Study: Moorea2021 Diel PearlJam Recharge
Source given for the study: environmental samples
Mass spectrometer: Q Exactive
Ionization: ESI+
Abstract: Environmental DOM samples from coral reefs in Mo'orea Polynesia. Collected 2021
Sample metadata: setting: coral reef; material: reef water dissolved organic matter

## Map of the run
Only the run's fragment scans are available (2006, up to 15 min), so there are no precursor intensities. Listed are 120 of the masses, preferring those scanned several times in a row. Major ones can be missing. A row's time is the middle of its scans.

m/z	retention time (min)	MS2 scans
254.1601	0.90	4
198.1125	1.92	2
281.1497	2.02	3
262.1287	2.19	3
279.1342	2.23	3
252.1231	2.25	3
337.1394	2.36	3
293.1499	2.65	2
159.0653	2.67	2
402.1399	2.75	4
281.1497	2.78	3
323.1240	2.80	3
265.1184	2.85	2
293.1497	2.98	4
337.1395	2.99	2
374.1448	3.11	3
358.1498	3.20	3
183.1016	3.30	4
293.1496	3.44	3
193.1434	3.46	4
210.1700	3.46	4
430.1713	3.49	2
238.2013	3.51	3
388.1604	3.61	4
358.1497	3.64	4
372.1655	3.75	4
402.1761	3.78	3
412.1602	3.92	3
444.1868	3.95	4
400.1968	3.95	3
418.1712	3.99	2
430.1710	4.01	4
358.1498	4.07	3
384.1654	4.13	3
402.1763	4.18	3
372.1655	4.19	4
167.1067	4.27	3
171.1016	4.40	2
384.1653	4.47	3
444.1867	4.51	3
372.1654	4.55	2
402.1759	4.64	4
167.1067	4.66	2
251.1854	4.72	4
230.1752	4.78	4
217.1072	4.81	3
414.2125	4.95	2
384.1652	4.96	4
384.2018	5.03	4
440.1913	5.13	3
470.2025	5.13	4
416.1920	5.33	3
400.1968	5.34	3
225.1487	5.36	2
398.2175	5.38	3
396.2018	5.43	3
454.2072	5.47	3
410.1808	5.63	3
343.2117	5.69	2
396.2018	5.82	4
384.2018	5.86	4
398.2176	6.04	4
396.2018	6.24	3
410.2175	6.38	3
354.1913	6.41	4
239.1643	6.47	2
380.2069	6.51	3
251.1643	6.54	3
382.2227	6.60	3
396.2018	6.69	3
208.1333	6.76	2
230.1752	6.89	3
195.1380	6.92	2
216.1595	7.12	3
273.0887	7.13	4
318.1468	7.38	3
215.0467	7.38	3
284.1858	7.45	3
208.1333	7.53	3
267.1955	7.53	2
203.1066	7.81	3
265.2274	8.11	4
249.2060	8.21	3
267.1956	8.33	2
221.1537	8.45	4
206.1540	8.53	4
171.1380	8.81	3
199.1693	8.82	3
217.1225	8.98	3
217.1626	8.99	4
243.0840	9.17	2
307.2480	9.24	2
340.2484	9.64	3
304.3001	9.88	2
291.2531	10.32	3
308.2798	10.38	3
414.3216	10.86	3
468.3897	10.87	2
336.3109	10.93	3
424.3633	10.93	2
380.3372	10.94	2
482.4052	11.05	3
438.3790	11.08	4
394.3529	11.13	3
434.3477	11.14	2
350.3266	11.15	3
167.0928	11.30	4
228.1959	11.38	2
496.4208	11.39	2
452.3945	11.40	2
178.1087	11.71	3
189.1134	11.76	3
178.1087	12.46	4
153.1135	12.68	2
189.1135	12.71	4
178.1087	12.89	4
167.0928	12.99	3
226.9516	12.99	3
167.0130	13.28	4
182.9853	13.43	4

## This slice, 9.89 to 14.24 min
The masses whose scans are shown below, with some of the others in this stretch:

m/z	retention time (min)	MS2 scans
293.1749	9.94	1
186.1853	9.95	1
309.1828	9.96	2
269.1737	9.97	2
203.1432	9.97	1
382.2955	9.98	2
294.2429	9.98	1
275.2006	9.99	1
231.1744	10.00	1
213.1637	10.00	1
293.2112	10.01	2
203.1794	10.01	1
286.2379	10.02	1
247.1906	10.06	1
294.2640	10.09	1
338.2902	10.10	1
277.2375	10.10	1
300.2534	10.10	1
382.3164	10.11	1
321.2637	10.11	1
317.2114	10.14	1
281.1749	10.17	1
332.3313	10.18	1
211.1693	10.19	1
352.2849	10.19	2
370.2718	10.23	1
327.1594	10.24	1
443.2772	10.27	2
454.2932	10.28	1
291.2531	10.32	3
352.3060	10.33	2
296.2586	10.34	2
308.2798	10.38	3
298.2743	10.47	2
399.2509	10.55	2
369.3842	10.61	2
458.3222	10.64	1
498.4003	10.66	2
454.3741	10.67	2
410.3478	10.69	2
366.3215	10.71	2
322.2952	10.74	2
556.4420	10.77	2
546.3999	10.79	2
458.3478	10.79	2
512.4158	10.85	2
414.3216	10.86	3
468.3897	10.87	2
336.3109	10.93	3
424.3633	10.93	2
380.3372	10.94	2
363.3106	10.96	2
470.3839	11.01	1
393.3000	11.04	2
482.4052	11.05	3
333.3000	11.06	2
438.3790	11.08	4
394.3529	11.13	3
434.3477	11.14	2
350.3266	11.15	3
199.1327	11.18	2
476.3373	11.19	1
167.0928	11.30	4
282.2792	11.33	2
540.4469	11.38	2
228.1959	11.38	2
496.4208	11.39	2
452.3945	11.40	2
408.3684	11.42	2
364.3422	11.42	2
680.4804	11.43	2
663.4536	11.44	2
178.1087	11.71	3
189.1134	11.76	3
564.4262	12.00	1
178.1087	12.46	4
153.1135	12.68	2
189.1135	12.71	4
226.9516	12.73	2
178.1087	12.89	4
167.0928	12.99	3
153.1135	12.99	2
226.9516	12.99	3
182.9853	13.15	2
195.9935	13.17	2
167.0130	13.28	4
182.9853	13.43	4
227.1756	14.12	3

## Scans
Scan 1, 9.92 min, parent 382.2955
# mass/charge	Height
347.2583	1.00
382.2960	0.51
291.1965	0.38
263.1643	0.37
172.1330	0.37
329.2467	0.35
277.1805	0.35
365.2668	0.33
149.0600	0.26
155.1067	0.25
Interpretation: The ion is C22H40NO4+. (p = 1.00).
Peak formulas, by exact mass: 382.2960 precursor; 347.2583 C22H35O3+ (loss of H2O + NH3); 172.1330 C9H18NO2+; 155.1067 C9H15O2+; 149.0600 C9H9O2+

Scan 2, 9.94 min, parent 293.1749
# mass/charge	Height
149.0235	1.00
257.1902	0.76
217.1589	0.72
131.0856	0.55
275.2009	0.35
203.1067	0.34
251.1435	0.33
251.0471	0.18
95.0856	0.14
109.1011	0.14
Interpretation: Ion C17H25O4+, likely [M+H]+ of C17H24O4; structure open. (p = 0.94).
Peak formulas, by exact mass: 217.1589 C15H21O+ (loss of C2H4O3); 203.1067 C13H15O2+ (loss of C4H10O2); 149.0235 C8H5O3+; 131.0856 C10H11+; 109.1011 C8H13+; 95.0856 C7H11+

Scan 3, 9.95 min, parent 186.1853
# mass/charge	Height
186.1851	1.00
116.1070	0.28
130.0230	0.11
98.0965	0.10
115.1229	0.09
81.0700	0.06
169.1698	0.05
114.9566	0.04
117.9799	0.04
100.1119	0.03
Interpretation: Ion C11H24NO+, likely [M+H]+ of C11H23NO; structure open. (p = 0.97).
Candidates for C11H23NO [M+H]+, with the chance of each: 4-methyl-N-(2-methylbutyl)pentanamide, CCC(C)CNC(=O)CCC(C)C (0.11); not listed (0.89)
Peak formulas, by exact mass: 186.1851 precursor; 116.1070 C6H14NO+ (loss of C5H10); 100.1119 C6H14N+ (loss of C5H10O); 98.0965 C6H12N+ (loss of C5H12O); 81.0700 C6H9+

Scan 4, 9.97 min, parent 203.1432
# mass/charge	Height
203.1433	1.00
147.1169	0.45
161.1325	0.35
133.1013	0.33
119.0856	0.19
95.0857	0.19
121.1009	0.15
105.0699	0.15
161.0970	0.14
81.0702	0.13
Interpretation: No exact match. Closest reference: Dihydrojasmonic Acid, CCCCCC1C(=O)CCC1CC(=O)O ([M+H-2H2O]+ 177.1274), shifted by +26.0157 (+C2H2). Ion formula C14H19O+. Likely change: C2H2 more (two carbons and a double bond). The link is tentative.
Peak formulas, by exact mass: 203.1433 precursor; 161.1325 C12H17+ (loss of C2H2O); 161.0970 C11H13O+ (loss of C3H6); 147.1169 C11H15+ (loss of C3H4O); 133.1013 C10H13+ (loss of C4H6O); 121.1009 C9H13+ (loss of C5H6O); 119.0856 C9H11+ (loss of C5H8O); 105.0699 C8H9+ (loss of C6H10O); 95.0857 C7H11+; 81.0702 C6H9+

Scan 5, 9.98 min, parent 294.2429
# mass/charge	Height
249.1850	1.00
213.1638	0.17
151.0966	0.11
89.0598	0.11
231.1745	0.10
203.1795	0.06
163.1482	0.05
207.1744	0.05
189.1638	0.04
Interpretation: The ion is C18H32NO2+. (p = 1.00).
Peak formulas, by exact mass: 249.1850 C16H25O2+ (loss of C2H7N); 231.1745 C16H23O+; 213.1638 C16H21+; 207.1744 C14H23O+ (loss of C4H9NO); 203.1795 C15H23+ (loss of C3H9NO2); 189.1638 C14H21+; 163.1482 C12H19+

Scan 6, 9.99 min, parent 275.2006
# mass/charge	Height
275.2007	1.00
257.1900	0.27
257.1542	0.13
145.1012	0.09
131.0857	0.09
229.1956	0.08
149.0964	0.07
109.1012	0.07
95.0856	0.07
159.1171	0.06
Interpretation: The ion is C18H27O2+. (p = 1.00).
Peak formulas, by exact mass: 275.2007 precursor; 257.1900 C18H25O+ (loss of H2O); 229.1956 C17H25+ (loss of CH2O2); 159.1171 C12H15+; 149.0964 C10H13O+; 145.1012 C11H13+; 131.0857 C10H11+; 109.1012 C8H13+; 95.0856 C7H11+

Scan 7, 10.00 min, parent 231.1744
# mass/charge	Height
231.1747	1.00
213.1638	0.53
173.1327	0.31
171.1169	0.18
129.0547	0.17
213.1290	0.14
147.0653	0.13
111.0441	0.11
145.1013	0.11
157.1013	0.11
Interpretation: Best ion formula, uncertain: C16H23O+. (p = 0.67).
Peak formulas, by exact mass: 231.1747 precursor; 213.1638 C16H21+ (loss of H2O); 173.1327 C13H17+ (loss of C3H6O); 171.1169 C13H15+ (loss of C3H8O); 157.1013 C12H13+ (loss of C4H10O); 145.1013 C11H13+ (loss of C5H10O)

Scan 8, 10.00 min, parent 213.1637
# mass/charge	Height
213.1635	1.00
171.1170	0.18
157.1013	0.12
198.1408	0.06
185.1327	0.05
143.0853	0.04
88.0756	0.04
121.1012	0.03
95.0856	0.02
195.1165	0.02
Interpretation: The ion is C16H21+. (p = 1.00).
Peak formulas, by exact mass: 213.1635 precursor; 198.1408 C15H18+•; 185.1327 C14H17+ (loss of C2H4); 171.1170 C13H15+ (loss of C3H6); 157.1013 C12H13+ (loss of C4H8); 143.0853 C11H11+ (loss of C5H10); 121.1012 C9H13+ (loss of C7H8); 95.0856 C7H11+

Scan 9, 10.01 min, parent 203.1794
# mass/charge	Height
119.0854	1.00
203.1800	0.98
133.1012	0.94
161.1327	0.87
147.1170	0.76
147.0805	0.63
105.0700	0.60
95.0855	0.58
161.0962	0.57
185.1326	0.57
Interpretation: The ion is C15H23+. (p = 1.00).
Peak formulas, by exact mass: 203.1800 precursor; 161.1327 C12H17+ (loss of C3H6); 147.1170 C11H15+ (loss of C4H8); 133.1012 C10H13+ (loss of C5H10); 119.0854 C9H11+ (loss of C6H12); 105.0700 C8H9+ (loss of C7H14); 95.0855 C7H11+

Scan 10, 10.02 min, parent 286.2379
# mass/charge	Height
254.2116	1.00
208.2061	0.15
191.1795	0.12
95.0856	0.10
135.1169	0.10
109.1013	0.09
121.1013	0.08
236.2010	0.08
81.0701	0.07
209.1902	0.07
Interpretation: The ion is C16H32NO3+. (p = 1.00).
Peak formulas, by exact mass: 254.2116 C15H28NO2+ (loss of CH4O); 236.2010 C15H26NO+; 209.1902 C14H25O+ (loss of C2H7NO2); 208.2061 C14H26N+ (loss of C2H6O3); 191.1795 C14H23+; 135.1169 C10H15+; 121.1013 C9H13+; 109.1013 C8H13+; 95.0856 C7H11+; 81.0701 C6H9+

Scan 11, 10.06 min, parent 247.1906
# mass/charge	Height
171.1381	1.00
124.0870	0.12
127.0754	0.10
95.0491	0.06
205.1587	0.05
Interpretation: Ion C13H27O4+, likely [M+H]+ of C13H26O4; structure open. (p = 0.95).
Peak formulas, by exact mass: 171.1381 C10H19O2+ (loss of C3H8O2); 127.0754 C7H11O2+; 95.0491 C6H7O+

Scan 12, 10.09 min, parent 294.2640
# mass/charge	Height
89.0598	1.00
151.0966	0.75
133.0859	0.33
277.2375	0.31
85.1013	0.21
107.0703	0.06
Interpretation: Ion C15H36NO4+, likely [M+NH4]+ of C15H32O4; structure open. (p = 0.99).
Candidates for C15H32O4 [M+NH4]+, with the chance of each: 2-[2-(2-nonoxyethoxy)ethoxy]ethanol, CCCCCCCCCOCCOCCOCCO (0.45); 2-[2-[2-(7-methyloctoxy)ethoxy]ethoxy]ethanol, CC(C)CCCCCCOCCOCCOCCO (0.04); not listed (0.51)
Peak formulas, by exact mass: 277.2375 C15H33O4+ (loss of NH3); 151.0966 C6H15O4+; 107.0703 C4H11O3+; 85.1013 C6H13+

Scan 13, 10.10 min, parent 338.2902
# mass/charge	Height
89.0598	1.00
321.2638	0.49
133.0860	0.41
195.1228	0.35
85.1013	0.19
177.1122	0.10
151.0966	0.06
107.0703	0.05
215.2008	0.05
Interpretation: Ion C17H40NO5+, likely [M+NH4]+ of C17H36O5; structure open. (p = 1.00).
Candidates for C17H36O5 [M+NH4]+, with the chance of each: 2-[2-[2-(2-nonoxyethoxy)ethoxy]ethoxy]ethanol, CCCCCCCCCOCCOCCOCCOCCO (0.34); 2-[2-[2-[2-(7-methyloctoxy)ethoxy]ethoxy]ethoxy]ethanol, CC(C)CCCCCCOCCOCCOCCOCCO (0.06); not listed (0.60)
Peak formulas, by exact mass: 321.2638 C17H37O5+ (loss of NH3); 195.1228 C8H19O5+; 151.0966 C6H15O4+; 107.0703 C4H11O3+; 85.1013 C6H13+

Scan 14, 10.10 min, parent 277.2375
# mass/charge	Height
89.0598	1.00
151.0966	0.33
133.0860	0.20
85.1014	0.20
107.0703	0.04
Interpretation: Elutes with scan 12, and together they fit one molecule, C15H32O4, as [M+NH4]+ there and [M+H]+ here. The ion is then C15H33O4+.
Peak formulas, by exact mass: 151.0966 C6H15O4+; 107.0703 C4H11O3+; 85.1014 C6H13+

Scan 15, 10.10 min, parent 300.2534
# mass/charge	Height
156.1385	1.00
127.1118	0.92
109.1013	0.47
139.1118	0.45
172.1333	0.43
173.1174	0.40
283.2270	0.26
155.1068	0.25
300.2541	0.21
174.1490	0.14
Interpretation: The ion is C17H34NO3+. (p = 0.99).
Peak formulas, by exact mass: 300.2541 precursor; 283.2270 C17H31O3+ (loss of NH3); 174.1490 C9H20NO2+; 173.1174 C9H17O3+; 172.1333 C9H18NO2+; 156.1385 C9H18NO+; 155.1068 C9H15O2+; 139.1118 C9H15O+; 127.1118 C8H15O+; 109.1013 C8H13+

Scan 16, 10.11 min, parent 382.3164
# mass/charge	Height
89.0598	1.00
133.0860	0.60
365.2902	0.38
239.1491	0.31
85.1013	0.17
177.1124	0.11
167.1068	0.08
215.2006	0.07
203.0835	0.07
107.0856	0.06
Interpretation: Ion C19H44NO6+, likely [M+NH4]+ of C19H40O6; structure open. (p = 0.99).
Peak formulas, by exact mass: 365.2902 C19H41O6+ (loss of NH3); 239.1491 C10H23O6+; 177.1124 C8H17O4+; 167.1068 C10H15O2+; 133.0860 C6H13O3+; 107.0856 C8H11+; 89.0598 C4H9O2+; 85.1013 C6H13+

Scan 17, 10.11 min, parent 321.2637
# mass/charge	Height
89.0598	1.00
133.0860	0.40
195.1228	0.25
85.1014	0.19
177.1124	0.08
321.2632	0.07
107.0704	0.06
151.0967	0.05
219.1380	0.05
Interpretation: Elutes with scan 13, and the two masses fit one molecule, C17H36O5, as [M+NH4]+ there and [M+H]+ here. Tentatively 2-[2-[2-(2-nonoxyethoxy)ethoxy]ethoxy]ethanol, CCCCCCCCCOCCOCCOCCOCCO or a related isomer (C17H36O5, [M+H]+). (p = 0.51). Likely class: Organooxygen compounds.
Candidates for C17H36O5 [M+H]+, with the chance of each: 2-[2-[2-(2-nonoxyethoxy)ethoxy]ethoxy]ethanol, CCCCCCCCCOCCOCCOCCOCCO (0.20); not listed (0.80)
Peak formulas, by exact mass: 321.2632 precursor; 195.1228 C8H19O5+; 151.0967 C6H15O4+; 107.0704 C4H11O3+; 85.1014 C6H13+

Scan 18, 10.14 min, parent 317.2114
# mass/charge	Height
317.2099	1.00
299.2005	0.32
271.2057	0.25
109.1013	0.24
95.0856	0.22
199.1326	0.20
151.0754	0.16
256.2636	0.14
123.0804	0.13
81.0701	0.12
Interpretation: The ion is C20H29O3+. (p = 0.99).
Peak formulas, by exact mass: 317.2099 precursor; 299.2005 C20H27O2+ (loss of H2O); 271.2057 C19H27O+ (loss of CH2O2); 199.1326 C11H19O3+; 151.0754 C9H11O2+; 123.0804 C8H11O+; 109.1013 C8H13+; 95.0856 C7H11+; 81.0701 C6H9+

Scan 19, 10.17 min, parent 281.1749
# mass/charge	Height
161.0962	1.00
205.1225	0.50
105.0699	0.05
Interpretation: Ion C16H25O4+, likely [M+H]+ of C16H24O4; structure open. (p = 0.99).
Candidates for C16H24O4 [M+H]+, with the chance of each: COCCOCCOC(=O)c1ccc(C(C)(C)C)cc1 (in silico) (0.18); not listed (0.82)
Peak formulas, by exact mass: 205.1225 C13H17O2+ (loss of C3H8O2); 161.0962 C11H13O+; 105.0699 C8H9+

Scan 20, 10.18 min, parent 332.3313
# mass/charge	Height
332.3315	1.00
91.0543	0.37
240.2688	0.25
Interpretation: The ion is C23H42N+. (p = 1.00).
Peak formulas, by exact mass: 332.3315 precursor; 240.2688 C16H34N+ (loss of C7H8); 91.0543 C7H7+

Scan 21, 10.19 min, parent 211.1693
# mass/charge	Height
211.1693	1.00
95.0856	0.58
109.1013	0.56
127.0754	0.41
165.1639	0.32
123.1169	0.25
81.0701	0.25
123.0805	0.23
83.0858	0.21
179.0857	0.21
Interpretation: Ion C13H23O2+, likely [M+H]+ of C13H22O2; structure open. (p = 0.94).
Candidates for C13H22O2 [M+H]+, with the chance of each: 2-heptyl-3,4-dimethyl-2H-furan-5-one, CCCCCCCC1OC(=O)C(C)=C1C (0.17); 5-methyl-3-(5-methylheptyl)furan-2(5H)-one, CCC(C)CCCCC1=CC(C)OC1=O (0.04); 3-nonylideneoxolan-2-one, CCCCCCCCC=C1CCOC1=O (0.03); not listed (0.76)
Peak formulas, by exact mass: 211.1693 precursor; 165.1639 C12H21+ (loss of CH2O2); 127.0754 C7H11O2+ (loss of C6H12); 123.1169 C9H15+ (loss of C4H8O2); 123.0805 C8H11O+ (loss of C5H12O); 109.1013 C8H13+; 95.0856 C7H11+; 83.0858 C6H11+; 81.0701 C6H9+

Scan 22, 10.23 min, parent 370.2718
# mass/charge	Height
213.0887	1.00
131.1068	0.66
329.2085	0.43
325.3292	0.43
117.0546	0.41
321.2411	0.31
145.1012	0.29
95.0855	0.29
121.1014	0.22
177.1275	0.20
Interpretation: By mass alone: 145.1012 C11H13+, 131.1068 C7H15O2+, 121.1014 C9H13+, 117.0546 C5H9O3+, 95.0855 C7H11+.

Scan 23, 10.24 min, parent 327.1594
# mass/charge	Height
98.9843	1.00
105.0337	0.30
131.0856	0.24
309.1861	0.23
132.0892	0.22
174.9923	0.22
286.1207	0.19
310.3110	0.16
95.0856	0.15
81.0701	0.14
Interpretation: Best ion formula, uncertain: C20H23O4+.

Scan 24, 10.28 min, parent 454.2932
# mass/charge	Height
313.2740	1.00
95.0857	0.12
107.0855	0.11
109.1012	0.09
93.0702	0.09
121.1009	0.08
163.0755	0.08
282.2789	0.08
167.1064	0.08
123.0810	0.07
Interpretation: lysophosphatidylethanolamine; LPE 16:0; C21H44NO7P; [M+H]+.
Peak formulas, by exact mass: 313.2740 C19H37O3+; 282.2789 C18H36NO+; 167.1064 C10H15O2+; 163.0755 C10H11O2+; 123.0810 C8H11O+; 121.1009 C9H13+; 109.1012 C8H13+; 107.0855 C8H11+; 95.0857 C7H11+; 93.0702 C7H9+

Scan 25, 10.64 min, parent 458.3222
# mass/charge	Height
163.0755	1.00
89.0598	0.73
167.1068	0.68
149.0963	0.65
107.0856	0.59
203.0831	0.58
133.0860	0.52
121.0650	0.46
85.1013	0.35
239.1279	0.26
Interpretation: By mass alone: 167.1068 C10H15O2+, 149.0963 C10H13O+, 133.0860 C6H13O3+, 121.0650 C8H9O+, 107.0856 C8H11+, 89.0598 C4H9O2+, 85.1013 C6H13+.

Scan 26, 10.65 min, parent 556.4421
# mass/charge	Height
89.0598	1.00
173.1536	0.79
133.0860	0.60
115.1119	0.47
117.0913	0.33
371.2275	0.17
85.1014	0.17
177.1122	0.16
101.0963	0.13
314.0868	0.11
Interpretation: Ion C28H62NO9+, likely [M+NH4]+ of C28H58O9; structure open. (p = 0.98).
Peak formulas, by exact mass: 371.2275 C16H35O9+; 177.1122 C8H17O4+; 173.1536 C10H21O2+; 133.0860 C6H13O3+; 117.0913 C6H13O2+; 115.1119 C7H15O+; 101.0963 C6H13O+; 89.0598 C4H9O2+; 85.1014 C6H13+

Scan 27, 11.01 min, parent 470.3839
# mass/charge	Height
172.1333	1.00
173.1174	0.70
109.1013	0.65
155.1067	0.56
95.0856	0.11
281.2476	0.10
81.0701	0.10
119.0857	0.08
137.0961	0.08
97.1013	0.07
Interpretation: The ion is C27H52NO5+. (p = 0.94).
Peak formulas, by exact mass: 281.2476 C18H33O2+; 173.1174 C9H17O3+; 172.1333 C9H18NO2+; 155.1067 C9H15O2+; 137.0961 C9H13O+; 119.0857 C9H11+; 109.1013 C8H13+; 97.1013 C7H13+; 95.0856 C7H11+; 81.0701 C6H9+

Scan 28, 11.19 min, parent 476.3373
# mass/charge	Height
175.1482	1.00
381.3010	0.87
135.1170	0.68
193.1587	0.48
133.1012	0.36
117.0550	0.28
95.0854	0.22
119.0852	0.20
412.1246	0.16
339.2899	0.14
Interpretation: Best ion formula, uncertain: C28H46NO5+. (p = 0.69).
Peak formulas, by exact mass: 381.3010 C23H41O4+ (loss of C5H5NO); 339.2899 C21H39O3+; 193.1587 C13H21O+; 175.1482 C13H19+; 135.1170 C10H15+; 133.1012 C10H13+; 119.0852 C9H11+; 117.0550 C5H9O3+; 95.0854 C7H11+

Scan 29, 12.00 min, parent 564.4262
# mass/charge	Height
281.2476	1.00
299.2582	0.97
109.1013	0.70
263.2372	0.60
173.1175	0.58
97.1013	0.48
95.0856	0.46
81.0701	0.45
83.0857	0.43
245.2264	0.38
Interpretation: Best ion formula, uncertain: C33H58NO6+. (p = 0.83).
Peak formulas, by exact mass: 299.2582 C18H35O3+; 281.2476 C18H33O2+; 263.2372 C18H31O+; 245.2264 C18H29+; 173.1175 C9H17O3+; 109.1013 C8H13+; 97.1013 C7H13+; 95.0856 C7H11+; 83.0857 C6H11+; 81.0701 C6H9+

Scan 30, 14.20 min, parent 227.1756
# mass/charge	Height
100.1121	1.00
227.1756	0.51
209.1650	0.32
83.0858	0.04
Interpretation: [M+H]+ of C12H22N2O2; best candidate, uncertain: 1,8-diazacyclotetradecane-2,7-dione, O=C1CCCCC(=O)NCCCCCCN1. (p = 0.65).
Candidates for C12H22N2O2 [M+H]+, with the chance of each: 1,8-diazacyclotetradecane-2,7-dione, O=C1CCCCC(=O)NCCCCCCN1 (0.65); not listed (0.35)
Peak formulas, by exact mass: 227.1756 precursor; 209.1650 C12H21N2O+ (loss of H2O); 100.1121 C6H14N+; 83.0858 C6H11+

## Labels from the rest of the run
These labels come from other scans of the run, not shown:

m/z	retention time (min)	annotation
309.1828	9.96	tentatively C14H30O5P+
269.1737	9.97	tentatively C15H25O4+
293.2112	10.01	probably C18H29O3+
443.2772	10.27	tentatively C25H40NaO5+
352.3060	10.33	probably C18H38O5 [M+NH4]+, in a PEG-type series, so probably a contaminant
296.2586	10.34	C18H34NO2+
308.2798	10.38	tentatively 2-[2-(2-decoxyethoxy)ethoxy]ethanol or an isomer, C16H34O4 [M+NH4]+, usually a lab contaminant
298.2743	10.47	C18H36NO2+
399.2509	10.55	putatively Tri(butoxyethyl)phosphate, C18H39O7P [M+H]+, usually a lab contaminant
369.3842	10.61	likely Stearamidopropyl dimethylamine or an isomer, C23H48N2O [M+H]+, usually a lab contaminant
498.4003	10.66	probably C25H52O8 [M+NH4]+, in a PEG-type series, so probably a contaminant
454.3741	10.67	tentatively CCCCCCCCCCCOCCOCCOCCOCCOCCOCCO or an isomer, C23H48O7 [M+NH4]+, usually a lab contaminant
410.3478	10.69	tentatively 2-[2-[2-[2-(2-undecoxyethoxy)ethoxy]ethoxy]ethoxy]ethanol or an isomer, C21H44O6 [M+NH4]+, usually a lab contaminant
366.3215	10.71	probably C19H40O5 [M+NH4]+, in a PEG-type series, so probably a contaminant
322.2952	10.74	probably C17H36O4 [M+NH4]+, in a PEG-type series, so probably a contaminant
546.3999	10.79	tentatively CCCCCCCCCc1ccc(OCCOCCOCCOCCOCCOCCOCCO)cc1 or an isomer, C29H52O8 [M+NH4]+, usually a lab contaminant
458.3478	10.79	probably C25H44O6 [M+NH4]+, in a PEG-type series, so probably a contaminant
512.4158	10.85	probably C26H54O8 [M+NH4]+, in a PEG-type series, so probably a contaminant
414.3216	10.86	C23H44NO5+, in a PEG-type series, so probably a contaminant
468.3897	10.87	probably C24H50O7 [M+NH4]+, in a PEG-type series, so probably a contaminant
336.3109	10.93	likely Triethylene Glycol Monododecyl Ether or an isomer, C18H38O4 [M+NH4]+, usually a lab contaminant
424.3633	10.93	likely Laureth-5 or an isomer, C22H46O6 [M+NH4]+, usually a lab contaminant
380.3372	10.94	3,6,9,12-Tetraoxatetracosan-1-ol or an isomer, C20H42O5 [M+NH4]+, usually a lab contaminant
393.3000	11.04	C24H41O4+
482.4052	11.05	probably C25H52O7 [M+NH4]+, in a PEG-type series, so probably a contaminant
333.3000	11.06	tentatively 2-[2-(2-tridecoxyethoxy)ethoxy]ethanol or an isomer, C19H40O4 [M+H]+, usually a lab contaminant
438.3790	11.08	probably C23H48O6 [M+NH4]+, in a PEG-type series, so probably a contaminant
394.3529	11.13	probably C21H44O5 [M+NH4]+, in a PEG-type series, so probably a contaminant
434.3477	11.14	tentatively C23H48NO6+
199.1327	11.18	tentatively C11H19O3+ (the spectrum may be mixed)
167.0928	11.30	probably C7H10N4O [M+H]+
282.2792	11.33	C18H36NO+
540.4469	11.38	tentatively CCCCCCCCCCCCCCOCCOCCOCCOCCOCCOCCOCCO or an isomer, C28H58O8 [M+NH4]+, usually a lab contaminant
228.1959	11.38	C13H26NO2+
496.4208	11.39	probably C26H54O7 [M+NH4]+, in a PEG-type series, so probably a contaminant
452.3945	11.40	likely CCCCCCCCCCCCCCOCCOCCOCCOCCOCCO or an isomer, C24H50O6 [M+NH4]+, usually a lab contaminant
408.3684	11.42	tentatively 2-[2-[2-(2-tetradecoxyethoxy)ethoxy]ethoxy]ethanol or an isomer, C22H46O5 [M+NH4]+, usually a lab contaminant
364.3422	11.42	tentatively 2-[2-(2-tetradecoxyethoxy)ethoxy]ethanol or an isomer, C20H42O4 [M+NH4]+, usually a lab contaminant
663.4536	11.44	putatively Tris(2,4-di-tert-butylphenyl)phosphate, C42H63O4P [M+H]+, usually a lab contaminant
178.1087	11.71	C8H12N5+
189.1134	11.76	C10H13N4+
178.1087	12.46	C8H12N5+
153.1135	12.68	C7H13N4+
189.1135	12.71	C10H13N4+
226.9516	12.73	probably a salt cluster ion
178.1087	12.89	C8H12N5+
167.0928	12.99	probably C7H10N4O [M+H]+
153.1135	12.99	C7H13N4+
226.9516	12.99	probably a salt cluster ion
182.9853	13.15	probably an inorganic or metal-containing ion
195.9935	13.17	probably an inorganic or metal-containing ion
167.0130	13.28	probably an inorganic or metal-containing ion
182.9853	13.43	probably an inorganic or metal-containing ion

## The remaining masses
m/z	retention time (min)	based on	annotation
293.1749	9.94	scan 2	probably C17H24O4 [M+H]+
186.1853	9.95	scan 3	probably C11H23NO [M+H]+
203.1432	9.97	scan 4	C14H19O+
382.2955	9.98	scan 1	C22H40NO4+
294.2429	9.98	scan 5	C18H32NO2+
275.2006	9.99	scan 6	C18H27O2+
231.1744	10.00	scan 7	tentatively C16H23O+
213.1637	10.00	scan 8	C16H21+
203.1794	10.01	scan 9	C15H23+
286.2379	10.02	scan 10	C16H32NO3+
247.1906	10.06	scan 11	probably C13H26O4 [M+H]+
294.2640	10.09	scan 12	probably C15H32O4 [M+NH4]+
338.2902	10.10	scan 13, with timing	probably [M+NH4]+ of the molecule that gives 321.2637 (C17H36O5), usually a lab contaminant
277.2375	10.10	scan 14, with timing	probably [M+H]+ of the molecule that gives 294.2640 (C15H32O4)
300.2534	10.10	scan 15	C17H34NO3+
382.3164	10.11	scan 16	probably C19H40O6 [M+NH4]+
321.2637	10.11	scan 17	tentatively 2-[2-[2-(2-nonoxyethoxy)ethoxy]ethoxy]ethanol or an isomer, C17H36O5 [M+H]+, usually a lab contaminant
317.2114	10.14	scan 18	C20H29O3+
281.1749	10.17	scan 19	probably C16H24O4 [M+H]+
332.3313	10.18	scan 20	C23H42N+
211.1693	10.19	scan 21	probably C13H22O2 [M+H]+
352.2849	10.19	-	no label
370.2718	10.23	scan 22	no label
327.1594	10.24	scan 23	tentatively C20H23O4+
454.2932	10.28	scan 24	LPE 16:0, C21H44NO7P [M+H]+
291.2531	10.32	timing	probably [M+H]+ of the molecule that gives 308.2798 (tentatively 2-[2-(2-decoxyethoxy)ethoxy]ethanol or an isomer), usually a lab contaminant
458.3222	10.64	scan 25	no label
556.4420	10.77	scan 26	probably C28H58O9 [M+NH4]+, in a PEG-type series, so probably a contaminant
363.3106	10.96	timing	probably [M+H]+ of the molecule that gives 380.3372 (3,6,9,12-Tetraoxatetracosan-1-ol or an isomer), usually a lab contaminant
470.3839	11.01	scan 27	C27H52NO5+
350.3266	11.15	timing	probably [M+NH4]+ of the molecule that gives 333.3000 (tentatively 2-[2-(2-tridecoxyethoxy)ethoxy]ethanol or an isomer), usually a lab contaminant
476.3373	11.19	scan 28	tentatively C28H46NO5+
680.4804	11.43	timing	probably [M+NH4]+ of the molecule that gives 663.4536 (putatively Tris(2,4-di-tert-butylphenyl)phosphate), usually a lab contaminant
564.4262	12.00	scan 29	tentatively C33H58NO6+
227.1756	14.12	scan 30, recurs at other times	tentatively 1,8-diazacyclotetradecane-2,7-dione, C12H22N2O2 [M+H]+, usually a lab contaminant (perhaps background, or a peak's tail)

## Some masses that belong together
- At 10.09 min, 2 masses probably come from one molecule, C15H32O4: 294.2640 [M+NH4]+ and 277.2375 [M+H]+.
- At 10.11 min, 2 masses probably come from one molecule, tentatively 2-[2-[2-(2-nonoxyethoxy)ethoxy]ethoxy]ethanol or an isomer (C17H36O5), usually a lab contaminant: 321.2637 [M+H]+ and 338.2902 [M+NH4]+.
- At 10.38 min, 2 masses probably come from one molecule, tentatively 2-[2-(2-decoxyethoxy)ethoxy]ethanol or an isomer (C16H34O4), usually a lab contaminant: 308.2798 [M+NH4]+ and 291.2531 [M+H]+.
- At 10.94 min, 2 masses probably come from one molecule, 3,6,9,12-Tetraoxatetracosan-1-ol or an isomer (C20H42O5), usually a lab contaminant: 380.3372 [M+NH4]+ and 363.3106 [M+H]+.
- At 11.06 min, 2 masses probably come from one molecule, tentatively 2-[2-(2-tridecoxyethoxy)ethoxy]ethanol or an isomer (C19H40O4), usually a lab contaminant: 333.3000 [M+H]+ and 350.3266 [M+NH4]+.
- At 11.44 min, 2 masses probably come from one molecule, putatively Tris(2,4-di-tert-butylphenyl)phosphate (C42H63O4P), usually a lab contaminant: 663.4536 [M+H]+ and 680.4804 [M+NH4]+.